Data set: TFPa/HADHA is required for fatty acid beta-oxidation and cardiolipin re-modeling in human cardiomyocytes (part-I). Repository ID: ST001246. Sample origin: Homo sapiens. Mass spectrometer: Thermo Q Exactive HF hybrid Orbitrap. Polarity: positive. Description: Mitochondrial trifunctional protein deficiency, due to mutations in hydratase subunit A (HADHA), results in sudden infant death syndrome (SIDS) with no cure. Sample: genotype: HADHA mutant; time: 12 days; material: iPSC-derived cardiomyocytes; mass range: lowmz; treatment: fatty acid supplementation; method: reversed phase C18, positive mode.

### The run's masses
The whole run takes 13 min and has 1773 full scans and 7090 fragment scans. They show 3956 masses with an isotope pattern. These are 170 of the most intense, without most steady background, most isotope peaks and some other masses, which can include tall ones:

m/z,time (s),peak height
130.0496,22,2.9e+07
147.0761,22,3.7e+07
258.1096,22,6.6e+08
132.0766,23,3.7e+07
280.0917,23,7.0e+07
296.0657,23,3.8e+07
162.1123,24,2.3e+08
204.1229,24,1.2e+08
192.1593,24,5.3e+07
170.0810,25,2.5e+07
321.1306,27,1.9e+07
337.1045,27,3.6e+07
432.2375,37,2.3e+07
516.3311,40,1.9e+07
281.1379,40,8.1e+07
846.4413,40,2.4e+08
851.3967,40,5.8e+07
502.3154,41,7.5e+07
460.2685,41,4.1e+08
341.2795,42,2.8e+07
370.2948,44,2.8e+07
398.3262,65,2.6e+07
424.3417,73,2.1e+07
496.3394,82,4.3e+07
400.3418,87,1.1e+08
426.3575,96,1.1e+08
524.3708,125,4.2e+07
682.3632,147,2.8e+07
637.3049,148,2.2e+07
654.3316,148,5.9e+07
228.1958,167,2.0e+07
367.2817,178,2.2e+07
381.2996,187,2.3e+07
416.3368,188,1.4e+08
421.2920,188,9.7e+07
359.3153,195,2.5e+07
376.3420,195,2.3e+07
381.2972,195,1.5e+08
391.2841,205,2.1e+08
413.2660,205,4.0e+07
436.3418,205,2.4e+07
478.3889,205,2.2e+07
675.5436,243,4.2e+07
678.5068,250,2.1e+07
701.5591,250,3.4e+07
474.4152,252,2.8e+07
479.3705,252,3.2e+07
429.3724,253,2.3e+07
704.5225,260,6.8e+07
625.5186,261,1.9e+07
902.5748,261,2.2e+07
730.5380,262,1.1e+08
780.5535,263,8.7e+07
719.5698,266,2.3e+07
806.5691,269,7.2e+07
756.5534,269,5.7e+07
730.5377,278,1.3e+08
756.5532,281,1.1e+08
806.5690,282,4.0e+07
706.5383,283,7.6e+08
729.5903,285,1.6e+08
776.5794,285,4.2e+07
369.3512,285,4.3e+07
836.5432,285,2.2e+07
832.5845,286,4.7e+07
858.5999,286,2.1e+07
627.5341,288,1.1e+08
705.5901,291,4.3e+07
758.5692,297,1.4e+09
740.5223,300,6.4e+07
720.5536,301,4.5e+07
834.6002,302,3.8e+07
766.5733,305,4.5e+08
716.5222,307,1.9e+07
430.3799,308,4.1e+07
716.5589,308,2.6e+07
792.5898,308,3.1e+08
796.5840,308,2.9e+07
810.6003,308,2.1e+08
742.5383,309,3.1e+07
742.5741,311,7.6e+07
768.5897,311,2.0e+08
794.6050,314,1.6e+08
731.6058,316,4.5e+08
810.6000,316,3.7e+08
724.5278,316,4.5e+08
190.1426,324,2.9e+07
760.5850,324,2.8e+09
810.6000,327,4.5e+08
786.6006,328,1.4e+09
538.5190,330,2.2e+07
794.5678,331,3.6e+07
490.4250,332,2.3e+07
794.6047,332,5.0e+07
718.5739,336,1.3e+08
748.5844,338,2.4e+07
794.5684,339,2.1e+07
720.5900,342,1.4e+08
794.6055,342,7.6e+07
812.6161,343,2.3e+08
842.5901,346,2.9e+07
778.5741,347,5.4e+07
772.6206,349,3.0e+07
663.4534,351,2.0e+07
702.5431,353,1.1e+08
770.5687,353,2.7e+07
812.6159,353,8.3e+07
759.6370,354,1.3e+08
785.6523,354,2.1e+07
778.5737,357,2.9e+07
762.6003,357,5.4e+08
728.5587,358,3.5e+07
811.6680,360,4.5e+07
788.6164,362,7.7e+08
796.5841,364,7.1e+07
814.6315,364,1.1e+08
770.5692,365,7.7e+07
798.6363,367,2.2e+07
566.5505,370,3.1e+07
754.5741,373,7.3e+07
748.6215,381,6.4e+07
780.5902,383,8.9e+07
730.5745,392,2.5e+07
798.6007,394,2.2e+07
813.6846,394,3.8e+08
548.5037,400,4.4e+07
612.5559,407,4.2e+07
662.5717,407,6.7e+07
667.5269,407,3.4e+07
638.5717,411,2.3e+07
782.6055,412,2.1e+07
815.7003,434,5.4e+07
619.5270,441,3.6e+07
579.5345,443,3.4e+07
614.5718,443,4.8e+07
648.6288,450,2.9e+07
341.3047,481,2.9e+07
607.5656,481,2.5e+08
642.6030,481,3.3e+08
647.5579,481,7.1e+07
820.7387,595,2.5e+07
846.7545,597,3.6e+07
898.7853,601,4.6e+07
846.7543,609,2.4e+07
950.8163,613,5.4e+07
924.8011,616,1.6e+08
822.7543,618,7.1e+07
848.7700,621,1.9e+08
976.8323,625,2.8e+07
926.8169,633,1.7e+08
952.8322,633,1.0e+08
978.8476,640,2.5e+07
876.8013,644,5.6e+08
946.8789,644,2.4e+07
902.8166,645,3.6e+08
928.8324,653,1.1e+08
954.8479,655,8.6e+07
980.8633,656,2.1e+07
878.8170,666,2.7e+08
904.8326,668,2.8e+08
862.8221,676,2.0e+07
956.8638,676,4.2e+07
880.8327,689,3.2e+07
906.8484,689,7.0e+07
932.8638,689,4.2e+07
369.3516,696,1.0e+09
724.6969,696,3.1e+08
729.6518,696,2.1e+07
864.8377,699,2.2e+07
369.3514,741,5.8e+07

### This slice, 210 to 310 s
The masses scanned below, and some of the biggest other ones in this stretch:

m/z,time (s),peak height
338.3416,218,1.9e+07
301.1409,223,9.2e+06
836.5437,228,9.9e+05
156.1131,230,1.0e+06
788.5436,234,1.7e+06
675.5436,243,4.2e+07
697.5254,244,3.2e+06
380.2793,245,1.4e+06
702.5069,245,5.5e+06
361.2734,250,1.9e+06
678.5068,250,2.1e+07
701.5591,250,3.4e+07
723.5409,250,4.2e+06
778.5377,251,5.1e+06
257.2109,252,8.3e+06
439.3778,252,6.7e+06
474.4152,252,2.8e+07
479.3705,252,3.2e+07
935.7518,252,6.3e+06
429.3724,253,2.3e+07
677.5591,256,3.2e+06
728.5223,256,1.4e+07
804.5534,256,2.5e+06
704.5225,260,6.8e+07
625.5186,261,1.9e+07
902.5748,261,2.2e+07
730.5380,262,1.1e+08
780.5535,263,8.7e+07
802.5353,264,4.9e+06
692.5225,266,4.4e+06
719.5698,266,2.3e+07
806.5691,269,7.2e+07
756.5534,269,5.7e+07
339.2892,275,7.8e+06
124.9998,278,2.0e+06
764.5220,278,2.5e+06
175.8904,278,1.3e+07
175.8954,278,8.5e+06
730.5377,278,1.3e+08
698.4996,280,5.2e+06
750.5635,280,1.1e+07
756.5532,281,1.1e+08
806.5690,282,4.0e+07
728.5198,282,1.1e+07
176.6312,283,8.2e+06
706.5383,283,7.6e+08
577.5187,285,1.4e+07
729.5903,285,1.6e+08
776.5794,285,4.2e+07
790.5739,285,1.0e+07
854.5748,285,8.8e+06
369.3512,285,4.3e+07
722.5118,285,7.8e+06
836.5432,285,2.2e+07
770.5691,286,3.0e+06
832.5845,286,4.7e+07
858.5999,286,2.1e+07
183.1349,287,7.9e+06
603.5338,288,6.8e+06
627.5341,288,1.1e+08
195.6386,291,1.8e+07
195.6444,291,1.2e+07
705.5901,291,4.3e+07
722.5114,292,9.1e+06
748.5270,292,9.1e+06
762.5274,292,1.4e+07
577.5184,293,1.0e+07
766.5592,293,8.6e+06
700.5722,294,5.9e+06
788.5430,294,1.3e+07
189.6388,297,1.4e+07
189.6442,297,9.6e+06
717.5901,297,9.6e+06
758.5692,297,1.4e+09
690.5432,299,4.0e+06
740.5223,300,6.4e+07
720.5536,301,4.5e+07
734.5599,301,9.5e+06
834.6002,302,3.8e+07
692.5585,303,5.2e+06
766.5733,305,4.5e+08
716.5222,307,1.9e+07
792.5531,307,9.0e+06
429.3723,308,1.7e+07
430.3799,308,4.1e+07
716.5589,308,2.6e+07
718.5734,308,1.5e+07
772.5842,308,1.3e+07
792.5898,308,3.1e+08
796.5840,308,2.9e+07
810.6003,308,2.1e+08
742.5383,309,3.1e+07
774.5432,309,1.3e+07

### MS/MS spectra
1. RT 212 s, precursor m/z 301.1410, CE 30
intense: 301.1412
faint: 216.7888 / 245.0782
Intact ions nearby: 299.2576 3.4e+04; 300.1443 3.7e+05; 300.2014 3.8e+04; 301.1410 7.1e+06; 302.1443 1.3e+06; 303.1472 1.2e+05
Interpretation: Ion formula C16H22NaO4+; adduct and structure open. This scan alone may not settle the call.

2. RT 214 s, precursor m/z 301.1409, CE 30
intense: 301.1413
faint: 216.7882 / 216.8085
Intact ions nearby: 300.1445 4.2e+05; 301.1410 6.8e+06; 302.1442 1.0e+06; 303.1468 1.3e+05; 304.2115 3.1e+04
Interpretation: Best ion formula, uncertain: C16H22NaO4+. This scan alone may not settle the call.

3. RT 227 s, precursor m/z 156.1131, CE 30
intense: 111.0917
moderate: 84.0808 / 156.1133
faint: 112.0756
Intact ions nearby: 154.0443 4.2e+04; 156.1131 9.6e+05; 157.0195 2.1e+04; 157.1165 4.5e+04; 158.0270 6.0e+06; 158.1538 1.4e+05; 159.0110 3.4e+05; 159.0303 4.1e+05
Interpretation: Likely formula C7H13N3O ([M+H]+, ion C7H14N3O+). Estimated probability 0.71. Class: Carboxylic acids and derivatives.
Annotated peaks: 84.0808 C5H10N+; 111.0917 C6H11N2+; 112.0756 C6H10NO+; 156.1133 C7H14N3O+ precursor

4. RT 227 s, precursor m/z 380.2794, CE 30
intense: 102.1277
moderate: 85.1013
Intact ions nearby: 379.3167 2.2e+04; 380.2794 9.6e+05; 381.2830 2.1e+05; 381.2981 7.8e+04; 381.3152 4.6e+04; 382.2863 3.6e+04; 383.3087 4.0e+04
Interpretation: Best ion formula, uncertain: C22H38NO4+. Estimated probability 0.82.
Annotated peaks: 85.1013 C6H13+; 102.1277 C6H16N+

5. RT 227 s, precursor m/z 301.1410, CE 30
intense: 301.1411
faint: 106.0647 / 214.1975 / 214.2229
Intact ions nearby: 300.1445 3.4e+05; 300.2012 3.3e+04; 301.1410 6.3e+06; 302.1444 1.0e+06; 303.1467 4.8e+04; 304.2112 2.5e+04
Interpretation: Ion formula C16H22NaO4+; adduct and structure open. This ion alone may not settle the call.

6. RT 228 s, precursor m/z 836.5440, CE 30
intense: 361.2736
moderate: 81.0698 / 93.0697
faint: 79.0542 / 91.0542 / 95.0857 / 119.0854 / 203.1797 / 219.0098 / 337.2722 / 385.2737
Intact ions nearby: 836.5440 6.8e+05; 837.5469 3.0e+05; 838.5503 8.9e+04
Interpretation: Ion formula C46H79NO10P+; adduct and structure open. Estimated probability 0.92.
Annotated peaks: 79.0542 C6H7+; 81.0698 C6H9+; 91.0542 C7H7+; 93.0697 C7H9+; 95.0857 C7H11+; 119.0854 C9H11+; 203.1797 C15H23+; 361.2736 C23H37O3+; 385.2737 C25H37O3+

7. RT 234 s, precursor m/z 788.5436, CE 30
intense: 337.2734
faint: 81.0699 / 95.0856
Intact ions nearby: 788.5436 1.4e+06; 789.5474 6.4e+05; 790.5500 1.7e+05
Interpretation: Ion formula C42H79NO10P+; adduct and structure open. Estimated probability 0.98.
Annotated peaks: 81.0699 C6H9+; 95.0856 C7H11+; 337.2734 C21H37O3+

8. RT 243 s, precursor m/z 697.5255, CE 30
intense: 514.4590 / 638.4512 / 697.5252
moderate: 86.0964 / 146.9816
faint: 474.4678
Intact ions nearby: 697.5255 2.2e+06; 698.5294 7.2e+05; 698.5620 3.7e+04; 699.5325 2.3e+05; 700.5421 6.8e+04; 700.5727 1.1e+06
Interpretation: [M+Na]+ of SM 32:1;O2, C37H75N2O6P. Estimated probability 0.97.
Annotated peaks: 86.0964 C5H12N+; 146.9816 C2H5NaO4P+; 474.4678 C32H60NO+; 514.4590 C32H61NNaO2+; 638.4512 C34H66NNaO6P+; 697.5252 C37H75N2NaO6P+ precursor

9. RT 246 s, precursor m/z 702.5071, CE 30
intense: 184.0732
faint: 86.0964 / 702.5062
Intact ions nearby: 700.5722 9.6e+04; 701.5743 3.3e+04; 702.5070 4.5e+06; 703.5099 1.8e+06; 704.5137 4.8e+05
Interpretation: Likely formula C38H72NO8P ([M+H]+, ion C38H73NO8P+). Estimated probability 0.99. Class: Glycerophospholipids.
Annotated peaks: 86.0964 C5H12N+; 184.0732 C5H15NO4P+; 702.5062 C38H73NO8P+ precursor

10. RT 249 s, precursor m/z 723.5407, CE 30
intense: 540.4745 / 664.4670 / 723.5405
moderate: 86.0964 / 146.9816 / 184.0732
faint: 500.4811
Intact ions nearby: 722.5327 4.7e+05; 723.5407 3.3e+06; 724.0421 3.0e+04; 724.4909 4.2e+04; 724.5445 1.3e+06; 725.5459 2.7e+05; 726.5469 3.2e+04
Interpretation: [M+Na]+ of SM 34:2;O2, C39H77N2O6P. Estimated probability 0.98.
Annotated peaks: 86.0964 C5H12N+; 146.9816 C2H5NaO4P+; 540.4745 C34H63NNaO2+; 664.4670 C36H68NNaO6P+; 723.5405 C39H77N2NaO6P+ precursor

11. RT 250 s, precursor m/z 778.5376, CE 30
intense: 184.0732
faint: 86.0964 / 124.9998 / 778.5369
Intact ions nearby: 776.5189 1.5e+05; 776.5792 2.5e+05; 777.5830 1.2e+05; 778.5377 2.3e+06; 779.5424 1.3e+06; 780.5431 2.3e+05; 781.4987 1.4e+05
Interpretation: Likely formula C44H76NO8P ([M+H]+, ion C44H77NO8P+). Estimated probability 0.97. Class: Glycerophospholipids.
Annotated peaks: 86.0964 C5H12N+; 124.9998 C2H6O4P+; 184.0732 C5H15NO4P+; 778.5369 C44H77NO8P+ precursor

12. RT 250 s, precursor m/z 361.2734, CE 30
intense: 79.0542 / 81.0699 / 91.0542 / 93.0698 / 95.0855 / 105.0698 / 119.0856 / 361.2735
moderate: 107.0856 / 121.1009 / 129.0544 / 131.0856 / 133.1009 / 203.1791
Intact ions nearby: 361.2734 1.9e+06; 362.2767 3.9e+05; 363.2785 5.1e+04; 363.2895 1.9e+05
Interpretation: Ion formula C23H37O3+; adduct and structure open. Estimated probability 1.00.
Annotated peaks: 79.0542 C6H7+; 81.0699 C6H9+; 91.0542 C7H7+; 93.0698 C7H9+; 95.0855 C7H11+; 105.0698 C8H9+; 107.0856 C8H11+; 119.0856 C9H11+; 121.1009 C9H13+; 129.0544 C6H9O3+; 131.0856 C10H11+; 133.1009 C10H13+; 203.1791 C15H23+; 361.2735 C23H37O3+ precursor

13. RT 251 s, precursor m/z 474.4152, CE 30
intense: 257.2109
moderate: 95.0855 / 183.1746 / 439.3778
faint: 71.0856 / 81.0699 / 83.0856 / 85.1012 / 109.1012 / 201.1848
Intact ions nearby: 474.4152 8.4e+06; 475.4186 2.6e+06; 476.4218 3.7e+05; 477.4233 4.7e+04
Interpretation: Lipid: DG 12:0_12:0 (C27H52O5, [M+NH4]+). Branching and the place of the chain on the backbone are not determined.
Annotated peaks: 71.0856 C5H11+; 81.0699 C6H9+; 83.0856 C6H11+; 85.1012 C6H13+; 95.0855 C7H11+; 109.1012 C8H13+; 183.1746 C12H23O+; 201.1848 C12H25O2+; 257.2109 C15H29O3+; 439.3778 C27H51O4+

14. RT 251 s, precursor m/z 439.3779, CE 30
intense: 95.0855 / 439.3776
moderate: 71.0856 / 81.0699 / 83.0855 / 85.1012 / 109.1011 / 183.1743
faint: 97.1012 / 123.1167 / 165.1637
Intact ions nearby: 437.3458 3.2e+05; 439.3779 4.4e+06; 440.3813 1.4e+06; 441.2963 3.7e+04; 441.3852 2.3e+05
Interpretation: Elutes with scan 13, and the two masses fit one molecule, C27H52O5, as [M+NH4]+ there and [M+H-H2O]+ here. So this ion is probably C27H51O4+.
Annotated peaks: 71.0856 C5H11+; 81.0699 C6H9+; 83.0855 C6H11+; 85.1012 C6H13+; 95.0855 C7H11+; 97.1012 C7H13+; 109.1011 C8H13+; 123.1167 C9H15+; 165.1637 C12H21+; 183.1743 C12H23O+; 439.3776 C27H51O4+ precursor

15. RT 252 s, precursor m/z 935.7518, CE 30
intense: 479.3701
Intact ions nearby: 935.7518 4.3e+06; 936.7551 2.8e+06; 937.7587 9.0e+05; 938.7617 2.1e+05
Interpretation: Elutes with scan 13, and together they fit one molecule, C27H52O5, as [M+NH4]+ there and [2M+Na]+ here. So this ion is probably C54H104NaO10+.
Annotated peaks: 479.3701 C27H52NaO5+

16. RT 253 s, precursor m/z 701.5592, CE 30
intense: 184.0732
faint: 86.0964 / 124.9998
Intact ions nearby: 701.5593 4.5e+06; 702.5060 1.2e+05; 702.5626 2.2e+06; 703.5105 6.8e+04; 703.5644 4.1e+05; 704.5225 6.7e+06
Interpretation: Appears at about the same time as scan 10, and the two masses fit one molecule, C39H77N2O6P, as [M+Na]+ there and [M+H]+ here. [M+H]+ of SM 34:2;O2, C39H77N2O6P. Estimated probability 0.97.
Annotated peaks: 86.0964 C5H12N+; 124.9998 C2H6O4P+; 184.0732 C5H15NO4P+

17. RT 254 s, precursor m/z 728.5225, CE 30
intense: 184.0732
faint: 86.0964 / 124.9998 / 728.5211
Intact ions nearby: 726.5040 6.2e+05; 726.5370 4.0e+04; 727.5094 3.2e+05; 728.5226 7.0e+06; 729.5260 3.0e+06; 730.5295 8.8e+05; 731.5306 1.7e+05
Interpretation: [M+H]+ of PC 32:3, C40H74NO8P. Estimated probability 0.97.
Annotated peaks: 86.0964 C5H12N+; 124.9998 C2H6O4P+; 184.0732 C5H15NO4P+; 728.5211 C40H75NO8P+ precursor

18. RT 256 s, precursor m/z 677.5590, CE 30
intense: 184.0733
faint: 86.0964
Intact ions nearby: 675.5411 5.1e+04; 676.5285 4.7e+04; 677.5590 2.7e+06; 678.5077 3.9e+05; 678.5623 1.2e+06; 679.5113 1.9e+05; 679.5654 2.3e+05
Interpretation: Likely formula C37H77N2O6P ([M+H]+, ion C37H78N2O6P+). Estimated probability 0.93.
Annotated peaks: 86.0964 C5H12N+; 184.0733 C5H15NO4P+

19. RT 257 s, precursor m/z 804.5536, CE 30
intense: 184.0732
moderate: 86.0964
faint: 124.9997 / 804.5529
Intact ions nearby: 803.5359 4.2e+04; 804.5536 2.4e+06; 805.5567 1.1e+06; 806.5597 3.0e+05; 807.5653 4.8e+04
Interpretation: Likely formula C46H78NO8P ([M+H]+, ion C46H79NO8P+). Estimated probability 0.99.
Annotated peaks: 86.0964 C5H12N+; 124.9997 C2H6O4P+; 184.0732 C5H15NO4P+; 804.5529 C46H79NO8P+ precursor

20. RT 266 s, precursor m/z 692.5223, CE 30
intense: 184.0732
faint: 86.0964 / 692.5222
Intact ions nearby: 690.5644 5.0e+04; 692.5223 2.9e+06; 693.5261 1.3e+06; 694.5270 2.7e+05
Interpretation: [M+H]+ of PC 29:0, C37H74NO8P. Estimated probability 0.98.
Annotated peaks: 86.0964 C5H12N+; 184.0732 C5H15NO4P+; 692.5222 C37H75NO8P+ precursor

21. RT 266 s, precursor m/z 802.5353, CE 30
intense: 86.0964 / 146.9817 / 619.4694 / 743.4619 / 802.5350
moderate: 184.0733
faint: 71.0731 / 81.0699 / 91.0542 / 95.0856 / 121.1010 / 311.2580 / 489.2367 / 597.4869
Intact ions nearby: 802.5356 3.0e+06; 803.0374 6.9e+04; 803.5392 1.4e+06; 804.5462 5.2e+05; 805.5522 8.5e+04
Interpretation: [M+Na]+ of PC 36:5, C44H78NO8P. Estimated probability 0.93.
Annotated peaks: 81.0699 C6H9+; 86.0964 C5H12N+; 91.0542 C7H7+; 95.0856 C7H11+; 121.1010 C9H13+; 146.9817 C2H5NaO4P+; 311.2580 C19H35O3+; 489.2367 C25H39NaO6P+; 597.4869 C39H65O4+; 743.4619 C41H69NaO8P+; 802.5350 C44H78NNaO8P+ precursor

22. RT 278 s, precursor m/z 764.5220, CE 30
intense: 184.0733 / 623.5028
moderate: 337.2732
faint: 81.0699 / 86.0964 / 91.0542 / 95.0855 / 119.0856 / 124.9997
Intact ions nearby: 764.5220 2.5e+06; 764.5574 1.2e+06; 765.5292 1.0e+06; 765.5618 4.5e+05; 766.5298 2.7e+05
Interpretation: Ion formula C43H75NO8P+; adduct and structure open. Estimated probability 1.00.
Annotated peaks: 81.0699 C6H9+; 86.0964 C5H12N+; 91.0542 C7H7+; 95.0855 C7H11+; 119.0856 C9H11+; 124.9997 C2H6O4P+; 184.0733 C5H15NO4P+; 337.2732 C21H37O3+; 623.5028 C41H67O4+

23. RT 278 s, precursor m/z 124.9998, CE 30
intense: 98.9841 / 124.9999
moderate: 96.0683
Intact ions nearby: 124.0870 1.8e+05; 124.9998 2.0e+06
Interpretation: Ion formula C2H6O4P+; adduct and structure open. Possibly formed in the source. Estimated probability 0.98.
Annotated peaks: 98.9841 H4O4P+; 124.9999 C2H6O4P+ precursor

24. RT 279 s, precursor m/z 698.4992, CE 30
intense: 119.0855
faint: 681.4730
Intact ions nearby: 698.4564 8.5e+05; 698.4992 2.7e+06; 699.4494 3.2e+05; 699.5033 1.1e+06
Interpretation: Best ion formula, uncertain: C42H68NO7+. Estimated probability 0.72.
Annotated peaks: 119.0855 C9H11+; 681.4730 C42H65O7+

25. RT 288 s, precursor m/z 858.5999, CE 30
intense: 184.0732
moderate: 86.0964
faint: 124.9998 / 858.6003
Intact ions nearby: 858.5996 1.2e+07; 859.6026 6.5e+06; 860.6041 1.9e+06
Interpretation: Likely formula C50H84NO8P ([M+H]+, ion C50H85NO8P+). Estimated probability 0.99. Class: Glycerophospholipids.
Annotated peaks: 86.0964 C5H12N+; 124.9998 C2H6O4P+; 184.0732 C5H15NO4P+; 858.6003 C50H85NO8P+ precursor

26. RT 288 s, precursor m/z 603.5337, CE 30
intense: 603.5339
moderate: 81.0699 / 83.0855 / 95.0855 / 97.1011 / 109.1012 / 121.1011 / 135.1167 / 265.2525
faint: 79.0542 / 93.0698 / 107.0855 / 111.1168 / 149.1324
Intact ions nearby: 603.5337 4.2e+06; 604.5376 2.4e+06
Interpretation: Ion formula C39H71O4+; adduct and structure open. Estimated probability 1.00.
Annotated peaks: 79.0542 C6H7+; 81.0699 C6H9+; 83.0855 C6H11+; 93.0698 C7H9+; 95.0855 C7H11+; 97.1011 C7H13+; 107.0855 C8H11+; 109.1012 C8H13+; 111.1168 C8H15+; 121.1011 C9H13+; 135.1167 C10H15+; 149.1324 C11H17+; 265.2525 C18H33O+; 603.5339 C39H71O4+ precursor

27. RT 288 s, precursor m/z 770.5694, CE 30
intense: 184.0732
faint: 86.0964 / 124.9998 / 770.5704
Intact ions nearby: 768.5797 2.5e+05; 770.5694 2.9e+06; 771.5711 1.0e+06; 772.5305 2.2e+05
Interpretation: Likely formula C43H80NO8P ([M+H]+, ion C43H81NO8P+). Estimated probability 0.98.
Annotated peaks: 86.0964 C5H12N+; 124.9998 C2H6O4P+; 184.0732 C5H15NO4P+; 770.5704 C43H81NO8P+ precursor

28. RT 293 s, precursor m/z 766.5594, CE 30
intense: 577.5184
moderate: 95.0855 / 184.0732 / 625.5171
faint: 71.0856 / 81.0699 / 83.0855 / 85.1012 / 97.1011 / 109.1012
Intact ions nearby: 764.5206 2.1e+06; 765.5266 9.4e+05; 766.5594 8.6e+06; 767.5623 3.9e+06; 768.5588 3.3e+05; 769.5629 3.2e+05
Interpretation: phosphatidylglycerol (or its isomer BMP); PG 34:1; C40H77O10P; [M+NH4]+.
Annotated peaks: 71.0856 C5H11+; 81.0699 C6H9+; 83.0855 C6H11+; 85.1012 C6H13+; 95.0855 C7H11+; 97.1011 C7H13+; 109.1012 C8H13+; 577.5184 C37H69O4+; 625.5171 C34H74O7P+

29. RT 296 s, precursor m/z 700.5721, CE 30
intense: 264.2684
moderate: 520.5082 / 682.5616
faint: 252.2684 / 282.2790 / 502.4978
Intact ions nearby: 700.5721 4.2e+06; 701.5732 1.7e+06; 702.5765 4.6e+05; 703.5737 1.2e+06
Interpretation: HexCer 18:1;O2/16:0, C40H77NO8, [M+H]+; hexosylceramide by its class-specific fragments.
Annotated peaks: 252.2684 C17H34N+; 264.2684 C18H34N+; 282.2790 C18H36NO+; 502.4978 C34H64NO+; 520.5082 C34H66NO2+; 682.5616 C40H76NO7+

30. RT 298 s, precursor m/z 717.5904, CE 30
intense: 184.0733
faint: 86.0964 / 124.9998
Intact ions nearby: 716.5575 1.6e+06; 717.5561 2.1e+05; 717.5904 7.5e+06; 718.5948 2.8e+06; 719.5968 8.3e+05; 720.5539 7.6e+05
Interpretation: Fragments are those of a sphingomyelin. Mass fits SM 35:1;O2, C40H81N2O6P, as [M+H]+.
Annotated peaks: 86.0964 C5H12N+; 124.9998 C2H6O4P+; 184.0733 C5H15NO4P+

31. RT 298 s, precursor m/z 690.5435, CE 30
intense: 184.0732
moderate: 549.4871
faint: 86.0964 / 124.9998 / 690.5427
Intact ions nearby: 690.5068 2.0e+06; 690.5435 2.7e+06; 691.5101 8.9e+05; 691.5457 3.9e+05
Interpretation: [M+H]+ of PC O-30:1, C38H76NO7P (rule-based lipid annotation).
Annotated peaks: 86.0964 C5H12N+; 124.9998 C2H6O4P+; 184.0732 C5H15NO4P+; 549.4871 C35H65O4+; 690.5427 C38H77NO7P+ precursor

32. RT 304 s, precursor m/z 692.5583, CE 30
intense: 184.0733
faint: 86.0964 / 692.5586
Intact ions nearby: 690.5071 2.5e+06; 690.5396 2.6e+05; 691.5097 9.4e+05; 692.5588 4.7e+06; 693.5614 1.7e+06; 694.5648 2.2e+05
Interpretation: ether phosphatidylcholine; PC O-30:0; C38H78NO7P; [M+H]+.
Annotated peaks: 86.0964 C5H12N+; 184.0733 C5H15NO4P+; 692.5586 C38H79NO7P+ precursor

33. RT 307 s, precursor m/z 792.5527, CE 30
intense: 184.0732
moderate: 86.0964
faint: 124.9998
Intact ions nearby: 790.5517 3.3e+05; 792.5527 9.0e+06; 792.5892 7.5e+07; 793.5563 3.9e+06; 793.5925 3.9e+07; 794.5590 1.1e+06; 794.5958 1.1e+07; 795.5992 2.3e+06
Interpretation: Best ion formula, uncertain: C45H79NO8P+.
Annotated peaks: 86.0964 C5H12N+; 124.9998 C2H6O4P+; 184.0732 C5H15NO4P+

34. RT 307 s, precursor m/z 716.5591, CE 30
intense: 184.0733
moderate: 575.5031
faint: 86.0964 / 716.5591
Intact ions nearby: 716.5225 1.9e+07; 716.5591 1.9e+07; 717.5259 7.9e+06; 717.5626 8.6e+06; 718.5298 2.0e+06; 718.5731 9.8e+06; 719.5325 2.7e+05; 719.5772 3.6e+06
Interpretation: Likely formula C40H78NO7P ([M+H]+, ion C40H79NO7P+). Estimated probability 0.92.
Annotated peaks: 86.0964 C5H12N+; 184.0733 C5H15NO4P+; 575.5031 C37H67O4+; 716.5591 C40H79NO7P+ precursor

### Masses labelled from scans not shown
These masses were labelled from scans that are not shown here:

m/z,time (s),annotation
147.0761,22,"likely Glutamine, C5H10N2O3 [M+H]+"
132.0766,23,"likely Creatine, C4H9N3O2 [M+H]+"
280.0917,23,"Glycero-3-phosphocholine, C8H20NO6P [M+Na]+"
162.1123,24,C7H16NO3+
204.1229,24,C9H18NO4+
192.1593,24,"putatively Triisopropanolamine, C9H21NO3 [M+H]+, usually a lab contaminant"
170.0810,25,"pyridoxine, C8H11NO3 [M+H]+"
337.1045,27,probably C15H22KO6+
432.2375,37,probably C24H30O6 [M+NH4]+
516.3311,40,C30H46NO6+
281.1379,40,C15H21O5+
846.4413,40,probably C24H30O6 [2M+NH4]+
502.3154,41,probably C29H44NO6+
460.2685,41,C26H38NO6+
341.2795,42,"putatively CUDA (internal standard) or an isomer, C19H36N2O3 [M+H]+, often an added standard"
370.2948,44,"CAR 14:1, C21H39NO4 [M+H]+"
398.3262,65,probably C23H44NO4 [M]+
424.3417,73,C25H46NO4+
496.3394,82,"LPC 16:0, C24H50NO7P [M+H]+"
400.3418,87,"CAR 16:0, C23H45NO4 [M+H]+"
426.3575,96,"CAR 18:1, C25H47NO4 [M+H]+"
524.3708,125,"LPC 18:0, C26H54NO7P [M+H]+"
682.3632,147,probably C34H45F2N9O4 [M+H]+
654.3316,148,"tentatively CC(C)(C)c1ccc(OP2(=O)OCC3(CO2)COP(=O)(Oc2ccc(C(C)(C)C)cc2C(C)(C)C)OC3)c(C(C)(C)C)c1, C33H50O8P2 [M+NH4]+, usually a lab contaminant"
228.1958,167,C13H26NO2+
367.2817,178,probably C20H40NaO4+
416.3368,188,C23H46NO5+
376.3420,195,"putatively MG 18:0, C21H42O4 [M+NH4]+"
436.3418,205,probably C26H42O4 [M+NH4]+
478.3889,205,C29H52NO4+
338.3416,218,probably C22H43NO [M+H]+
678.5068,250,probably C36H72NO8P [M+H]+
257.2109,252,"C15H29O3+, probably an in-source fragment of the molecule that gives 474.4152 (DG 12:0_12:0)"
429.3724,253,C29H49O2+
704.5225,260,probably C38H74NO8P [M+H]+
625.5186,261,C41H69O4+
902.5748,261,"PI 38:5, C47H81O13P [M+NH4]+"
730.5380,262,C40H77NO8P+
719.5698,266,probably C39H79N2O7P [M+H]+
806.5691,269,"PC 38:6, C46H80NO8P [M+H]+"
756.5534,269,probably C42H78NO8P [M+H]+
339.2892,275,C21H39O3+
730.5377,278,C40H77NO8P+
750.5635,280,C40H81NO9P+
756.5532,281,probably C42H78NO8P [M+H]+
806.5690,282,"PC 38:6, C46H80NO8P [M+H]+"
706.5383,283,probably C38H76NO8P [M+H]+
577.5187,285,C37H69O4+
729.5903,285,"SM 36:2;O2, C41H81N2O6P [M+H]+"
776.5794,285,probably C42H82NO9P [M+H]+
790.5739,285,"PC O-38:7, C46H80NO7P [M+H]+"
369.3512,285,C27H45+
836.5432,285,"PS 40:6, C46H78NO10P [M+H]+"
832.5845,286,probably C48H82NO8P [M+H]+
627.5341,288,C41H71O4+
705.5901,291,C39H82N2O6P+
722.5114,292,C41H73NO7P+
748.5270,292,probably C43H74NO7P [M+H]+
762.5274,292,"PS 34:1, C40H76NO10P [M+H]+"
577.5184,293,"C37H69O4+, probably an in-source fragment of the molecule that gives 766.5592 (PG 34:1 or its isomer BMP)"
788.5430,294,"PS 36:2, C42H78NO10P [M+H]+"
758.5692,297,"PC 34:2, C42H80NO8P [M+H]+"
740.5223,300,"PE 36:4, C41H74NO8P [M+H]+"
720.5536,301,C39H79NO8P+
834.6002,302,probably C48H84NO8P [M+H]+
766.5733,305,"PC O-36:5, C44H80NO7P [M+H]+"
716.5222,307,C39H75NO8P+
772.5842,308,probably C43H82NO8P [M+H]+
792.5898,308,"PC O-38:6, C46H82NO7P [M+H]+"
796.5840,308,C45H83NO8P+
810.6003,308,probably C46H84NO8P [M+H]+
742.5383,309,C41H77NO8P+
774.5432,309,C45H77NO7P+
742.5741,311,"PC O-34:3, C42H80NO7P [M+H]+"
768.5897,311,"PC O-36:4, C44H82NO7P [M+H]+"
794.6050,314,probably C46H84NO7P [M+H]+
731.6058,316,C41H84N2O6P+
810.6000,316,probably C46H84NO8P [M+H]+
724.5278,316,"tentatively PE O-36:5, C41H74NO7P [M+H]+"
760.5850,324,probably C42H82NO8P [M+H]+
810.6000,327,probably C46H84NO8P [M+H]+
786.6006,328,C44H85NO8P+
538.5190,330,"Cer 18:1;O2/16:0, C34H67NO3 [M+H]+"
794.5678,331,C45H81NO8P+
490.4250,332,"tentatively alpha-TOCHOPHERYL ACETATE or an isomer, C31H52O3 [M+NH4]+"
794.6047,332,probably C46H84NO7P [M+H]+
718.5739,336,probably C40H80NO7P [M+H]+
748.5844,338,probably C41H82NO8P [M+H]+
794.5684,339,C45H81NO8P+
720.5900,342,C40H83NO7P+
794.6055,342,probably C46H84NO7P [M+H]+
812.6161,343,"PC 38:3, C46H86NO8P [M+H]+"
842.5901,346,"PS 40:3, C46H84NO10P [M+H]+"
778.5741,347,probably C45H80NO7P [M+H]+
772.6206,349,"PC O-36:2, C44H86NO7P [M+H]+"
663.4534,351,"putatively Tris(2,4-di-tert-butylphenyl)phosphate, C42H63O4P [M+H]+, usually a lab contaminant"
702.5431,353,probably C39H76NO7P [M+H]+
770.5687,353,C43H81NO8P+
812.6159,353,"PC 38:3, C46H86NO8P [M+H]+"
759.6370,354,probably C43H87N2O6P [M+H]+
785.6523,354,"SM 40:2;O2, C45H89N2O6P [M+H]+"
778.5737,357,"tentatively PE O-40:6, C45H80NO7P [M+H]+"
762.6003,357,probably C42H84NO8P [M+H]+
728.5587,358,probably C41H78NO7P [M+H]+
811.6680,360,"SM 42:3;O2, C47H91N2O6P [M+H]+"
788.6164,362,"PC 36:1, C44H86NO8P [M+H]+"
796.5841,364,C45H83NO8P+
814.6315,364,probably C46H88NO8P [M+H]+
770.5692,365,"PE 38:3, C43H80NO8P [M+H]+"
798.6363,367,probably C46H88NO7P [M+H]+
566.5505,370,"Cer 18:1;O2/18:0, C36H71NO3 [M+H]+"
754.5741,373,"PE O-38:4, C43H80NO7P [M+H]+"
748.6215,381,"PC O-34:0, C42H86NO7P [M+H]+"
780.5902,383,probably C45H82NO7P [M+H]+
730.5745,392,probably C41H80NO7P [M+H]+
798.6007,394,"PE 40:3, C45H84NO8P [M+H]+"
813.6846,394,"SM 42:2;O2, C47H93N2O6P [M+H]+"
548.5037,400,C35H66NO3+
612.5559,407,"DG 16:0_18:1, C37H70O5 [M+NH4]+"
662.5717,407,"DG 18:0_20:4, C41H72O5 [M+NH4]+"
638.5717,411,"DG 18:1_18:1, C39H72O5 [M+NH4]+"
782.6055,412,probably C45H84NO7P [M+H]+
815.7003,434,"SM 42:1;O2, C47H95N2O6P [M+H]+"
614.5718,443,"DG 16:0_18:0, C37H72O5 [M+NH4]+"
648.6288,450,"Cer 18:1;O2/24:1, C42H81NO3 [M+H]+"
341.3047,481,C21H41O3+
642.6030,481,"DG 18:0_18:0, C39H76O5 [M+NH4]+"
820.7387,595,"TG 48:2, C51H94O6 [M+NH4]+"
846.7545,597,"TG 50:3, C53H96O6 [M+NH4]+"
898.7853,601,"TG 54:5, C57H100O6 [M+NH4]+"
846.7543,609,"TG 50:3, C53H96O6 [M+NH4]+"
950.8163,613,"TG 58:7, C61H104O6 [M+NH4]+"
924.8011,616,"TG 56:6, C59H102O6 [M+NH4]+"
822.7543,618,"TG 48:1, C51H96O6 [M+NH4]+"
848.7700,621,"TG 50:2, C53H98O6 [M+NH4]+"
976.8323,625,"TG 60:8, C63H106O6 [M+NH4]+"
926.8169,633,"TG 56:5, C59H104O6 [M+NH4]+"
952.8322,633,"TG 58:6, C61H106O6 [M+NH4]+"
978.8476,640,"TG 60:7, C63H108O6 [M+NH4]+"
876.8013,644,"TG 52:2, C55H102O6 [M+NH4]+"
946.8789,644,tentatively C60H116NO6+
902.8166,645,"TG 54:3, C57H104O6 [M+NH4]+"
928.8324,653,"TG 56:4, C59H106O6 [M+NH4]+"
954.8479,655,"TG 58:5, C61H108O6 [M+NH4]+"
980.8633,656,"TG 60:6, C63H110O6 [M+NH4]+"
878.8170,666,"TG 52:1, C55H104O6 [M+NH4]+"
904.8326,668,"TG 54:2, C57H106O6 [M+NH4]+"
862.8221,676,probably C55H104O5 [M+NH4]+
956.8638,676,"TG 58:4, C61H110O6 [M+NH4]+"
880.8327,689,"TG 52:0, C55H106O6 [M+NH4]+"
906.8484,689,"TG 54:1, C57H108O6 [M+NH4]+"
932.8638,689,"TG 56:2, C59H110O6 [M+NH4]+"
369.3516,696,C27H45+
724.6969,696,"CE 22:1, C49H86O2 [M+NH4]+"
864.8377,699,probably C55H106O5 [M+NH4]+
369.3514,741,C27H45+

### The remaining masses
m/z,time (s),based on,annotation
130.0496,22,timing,probably [M+H-NH3]+ of the molecule that gives 147.0761 (likely Glutamine)
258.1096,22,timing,probably [M+H]+ of the molecule that gives 280.0917 (Glycero-3-phosphocholine)
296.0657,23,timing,probably [M+K]+ of the molecule that gives 280.0917 (Glycero-3-phosphocholine)
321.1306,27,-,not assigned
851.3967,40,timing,probably [2M+Na]+ of the molecule that gives 846.4413 (C24H30O6)
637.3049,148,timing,"probably [M+H]+ of the molecule that gives 654.3316 (C33H50O8P2), usually a lab contaminant"
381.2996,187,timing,probably [M+H-H2O]+ of the molecule that gives 416.3368 (C23H42O5)
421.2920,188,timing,probably [M+Na]+ of the molecule that gives 416.3368 (C23H42O5)
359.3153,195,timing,probably [M+H]+ of the molecule that gives 376.3420 (putatively MG 18:0)
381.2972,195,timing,probably [M+Na]+ of the molecule that gives 376.3420 (putatively MG 18:0)
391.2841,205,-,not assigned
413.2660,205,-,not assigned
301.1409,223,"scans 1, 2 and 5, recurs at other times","probably C16H22NaO4+ (perhaps background, or a peak's tail)"
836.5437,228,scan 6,C46H79NO10P+
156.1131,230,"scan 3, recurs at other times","probably C7H13N3O [M+H]+ (perhaps background, or a peak's tail)"
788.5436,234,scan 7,C42H79NO10P+
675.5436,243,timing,probably [M+H]+ of the molecule that gives 697.5254 (SM 32:1;O2)
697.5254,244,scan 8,"SM 32:1;O2, C37H75N2O6P [M+Na]+"
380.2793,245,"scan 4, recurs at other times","tentatively C22H38NO4+ (perhaps background, or a peak's tail)"
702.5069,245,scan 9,probably C38H72NO8P [M+H]+
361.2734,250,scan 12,C23H37O3+
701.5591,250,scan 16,"SM 34:2;O2, C39H77N2O6P [M+H]+"
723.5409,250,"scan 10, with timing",probably [M+Na]+ of the molecule that gives 701.5591 (SM 34:2;O2)
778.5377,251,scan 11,probably C44H76NO8P [M+H]+
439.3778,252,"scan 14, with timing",probably [M+H-H2O]+ of the molecule that gives 474.4152 (DG 12:0_12:0)
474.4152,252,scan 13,"DG 12:0_12:0, C27H52O5 [M+NH4]+"
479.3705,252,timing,probably [M+Na]+ of the molecule that gives 474.4152 (DG 12:0_12:0)
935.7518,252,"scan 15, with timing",probably [2M+Na]+ of the molecule that gives 474.4152 (DG 12:0_12:0)
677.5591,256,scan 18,probably C37H77N2O6P [M+H]+
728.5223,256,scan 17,"PC 32:3, C40H74NO8P [M+H]+"
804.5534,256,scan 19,probably C46H78NO8P [M+H]+
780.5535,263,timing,probably [M+H]+ of the molecule that gives 802.5353 (PC 36:5)
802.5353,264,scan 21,"PC 36:5, C44H78NO8P [M+Na]+"
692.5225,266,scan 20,"PC 29:0, C37H74NO8P [M+H]+"
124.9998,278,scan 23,probably C2H6O4P+
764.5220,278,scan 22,C43H75NO8P+
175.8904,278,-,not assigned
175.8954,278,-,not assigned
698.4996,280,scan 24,tentatively C42H68NO7+
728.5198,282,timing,probably [M+Na]+ of the molecule that gives 706.5383 (C38H76NO8P)
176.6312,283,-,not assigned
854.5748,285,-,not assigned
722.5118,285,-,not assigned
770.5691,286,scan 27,probably C43H80NO8P [M+H]+
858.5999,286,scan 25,probably C50H84NO8P [M+H]+
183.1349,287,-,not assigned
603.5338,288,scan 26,C39H71O4+
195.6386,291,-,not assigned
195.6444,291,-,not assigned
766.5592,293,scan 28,"PG 34:1 or its isomer BMP, C40H77O10P [M+NH4]+"
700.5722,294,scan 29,"HexCer 18:1;O2/16:0, C40H77NO8 [M+H]+"
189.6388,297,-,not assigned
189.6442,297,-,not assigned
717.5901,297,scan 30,"SM 35:1;O2, C40H81N2O6P [M+H]+"
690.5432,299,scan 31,"PC O-30:1, C38H76NO7P [M+H]+"
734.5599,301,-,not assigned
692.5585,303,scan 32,"PC O-30:0, C38H78NO7P [M+H]+"
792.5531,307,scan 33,tentatively C45H79NO8P+
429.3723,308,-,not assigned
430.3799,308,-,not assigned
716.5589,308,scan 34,probably C40H78NO7P [M+H]+
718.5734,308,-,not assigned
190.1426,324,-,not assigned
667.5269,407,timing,probably [M+Na]+ of the molecule that gives 662.5717 (DG 18:0_20:4)
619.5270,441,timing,probably [M+Na]+ of the molecule that gives 614.5718 (DG 16:0_18:0)
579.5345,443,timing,probably [M+H-H2O]+ of the molecule that gives 614.5718 (DG 16:0_18:0)
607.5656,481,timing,probably [M+H-H2O]+ of the molecule that gives 642.6030 (DG 18:0_18:0)
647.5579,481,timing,probably [M+Na]+ of the molecule that gives 642.6030 (DG 18:0_18:0)
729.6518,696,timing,probably [M+Na]+ of the molecule that gives 724.6969 (CE 22:1)

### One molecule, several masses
- At 22 s, 2 masses probably come from one molecule, likely Glutamine (C5H10N2O3): 147.0761 [M+H]+ and 130.0496 [M+H-NH3]+.
- At 23 s, 3 masses probably come from one molecule, Glycero-3-phosphocholine (C8H20NO6P): 280.0917 [M+Na]+, 258.1096 [M+H]+ and 296.0657 [M+K]+.
- At 40 s, 2 masses probably come from one molecule, C24H30O6: 846.4413 [2M+NH4]+ and 851.3967 [2M+Na]+.
- At 148 s, 2 masses probably come from one molecule, tentatively CC(C)(C)c1ccc(OP2(=O)OCC3(CO2)COP(=O)(Oc2ccc(C(C)(C)C)cc2C(C)(C)C)OC3)c(C(C)(C)C)c1 (C33H50O8P2), usually a lab contaminant: 654.3316 [M+NH4]+ and 637.3049 [M+H]+.
- At 188 s, 3 masses probably come from one molecule, C23H42O5: 416.3368 [M+NH4]+, 421.2920 [M+Na]+ and 381.2996 [M+H-H2O]+.
- At 195 s, 3 masses probably come from one molecule, putatively MG 18:0 (C21H42O4): 376.3420 [M+NH4]+, 359.3153 [M+H]+ and 381.2972 [M+Na]+.
- At 244 s, 2 masses probably come from one molecule, SM 32:1;O2 (C37H75N2O6P): 697.5254 [M+Na]+ and 675.5436 [M+H]+.
- At 250 s, 2 masses probably come from one molecule, SM 34:2;O2 (C39H77N2O6P): 701.5591 [M+H]+ and 723.5409 [M+Na]+.
- At 252 s, 5 masses probably come from one molecule, DG 12:0_12:0 (C27H52O5): 474.4152 [M+NH4]+, 479.3705 [M+Na]+, 439.3778 [M+H-H2O]+, 935.7518 [2M+Na]+ and 257.2109 fragment.
- At 264 s, 2 masses probably come from one molecule, PC 36:5 (C44H78NO8P): 802.5353 [M+Na]+ and 780.5535 [M+H]+.
- At 283 s, 2 masses probably come from one molecule, C38H76NO8P: 706.5383 [M+H]+ and 728.5198 [M+Na]+.
- At 293 s, 2 masses probably come from one molecule, PG 34:1 or its isomer BMP (C40H77O10P): 766.5592 [M+NH4]+ and 577.5184 fragment.
- At 407 s, 2 masses probably come from one molecule, DG 18:0_20:4 (C41H72O5): 662.5717 [M+NH4]+ and 667.5269 [M+Na]+.
- At 443 s, 3 masses probably come from one molecule, DG 16:0_18:0 (C37H72O5): 614.5718 [M+NH4]+, 619.5270 [M+Na]+ and 579.5345 [M+H-H2O]+.
- At 481 s, 3 masses probably come from one molecule, DG 18:0_18:0 (C39H76O5): 642.6030 [M+NH4]+, 647.5579 [M+Na]+ and 607.5656 [M+H-H2O]+.
- At 696 s, 2 masses probably come from one molecule, CE 22:1 (C49H86O2): 724.6969 [M+NH4]+ and 729.6518 [M+Na]+.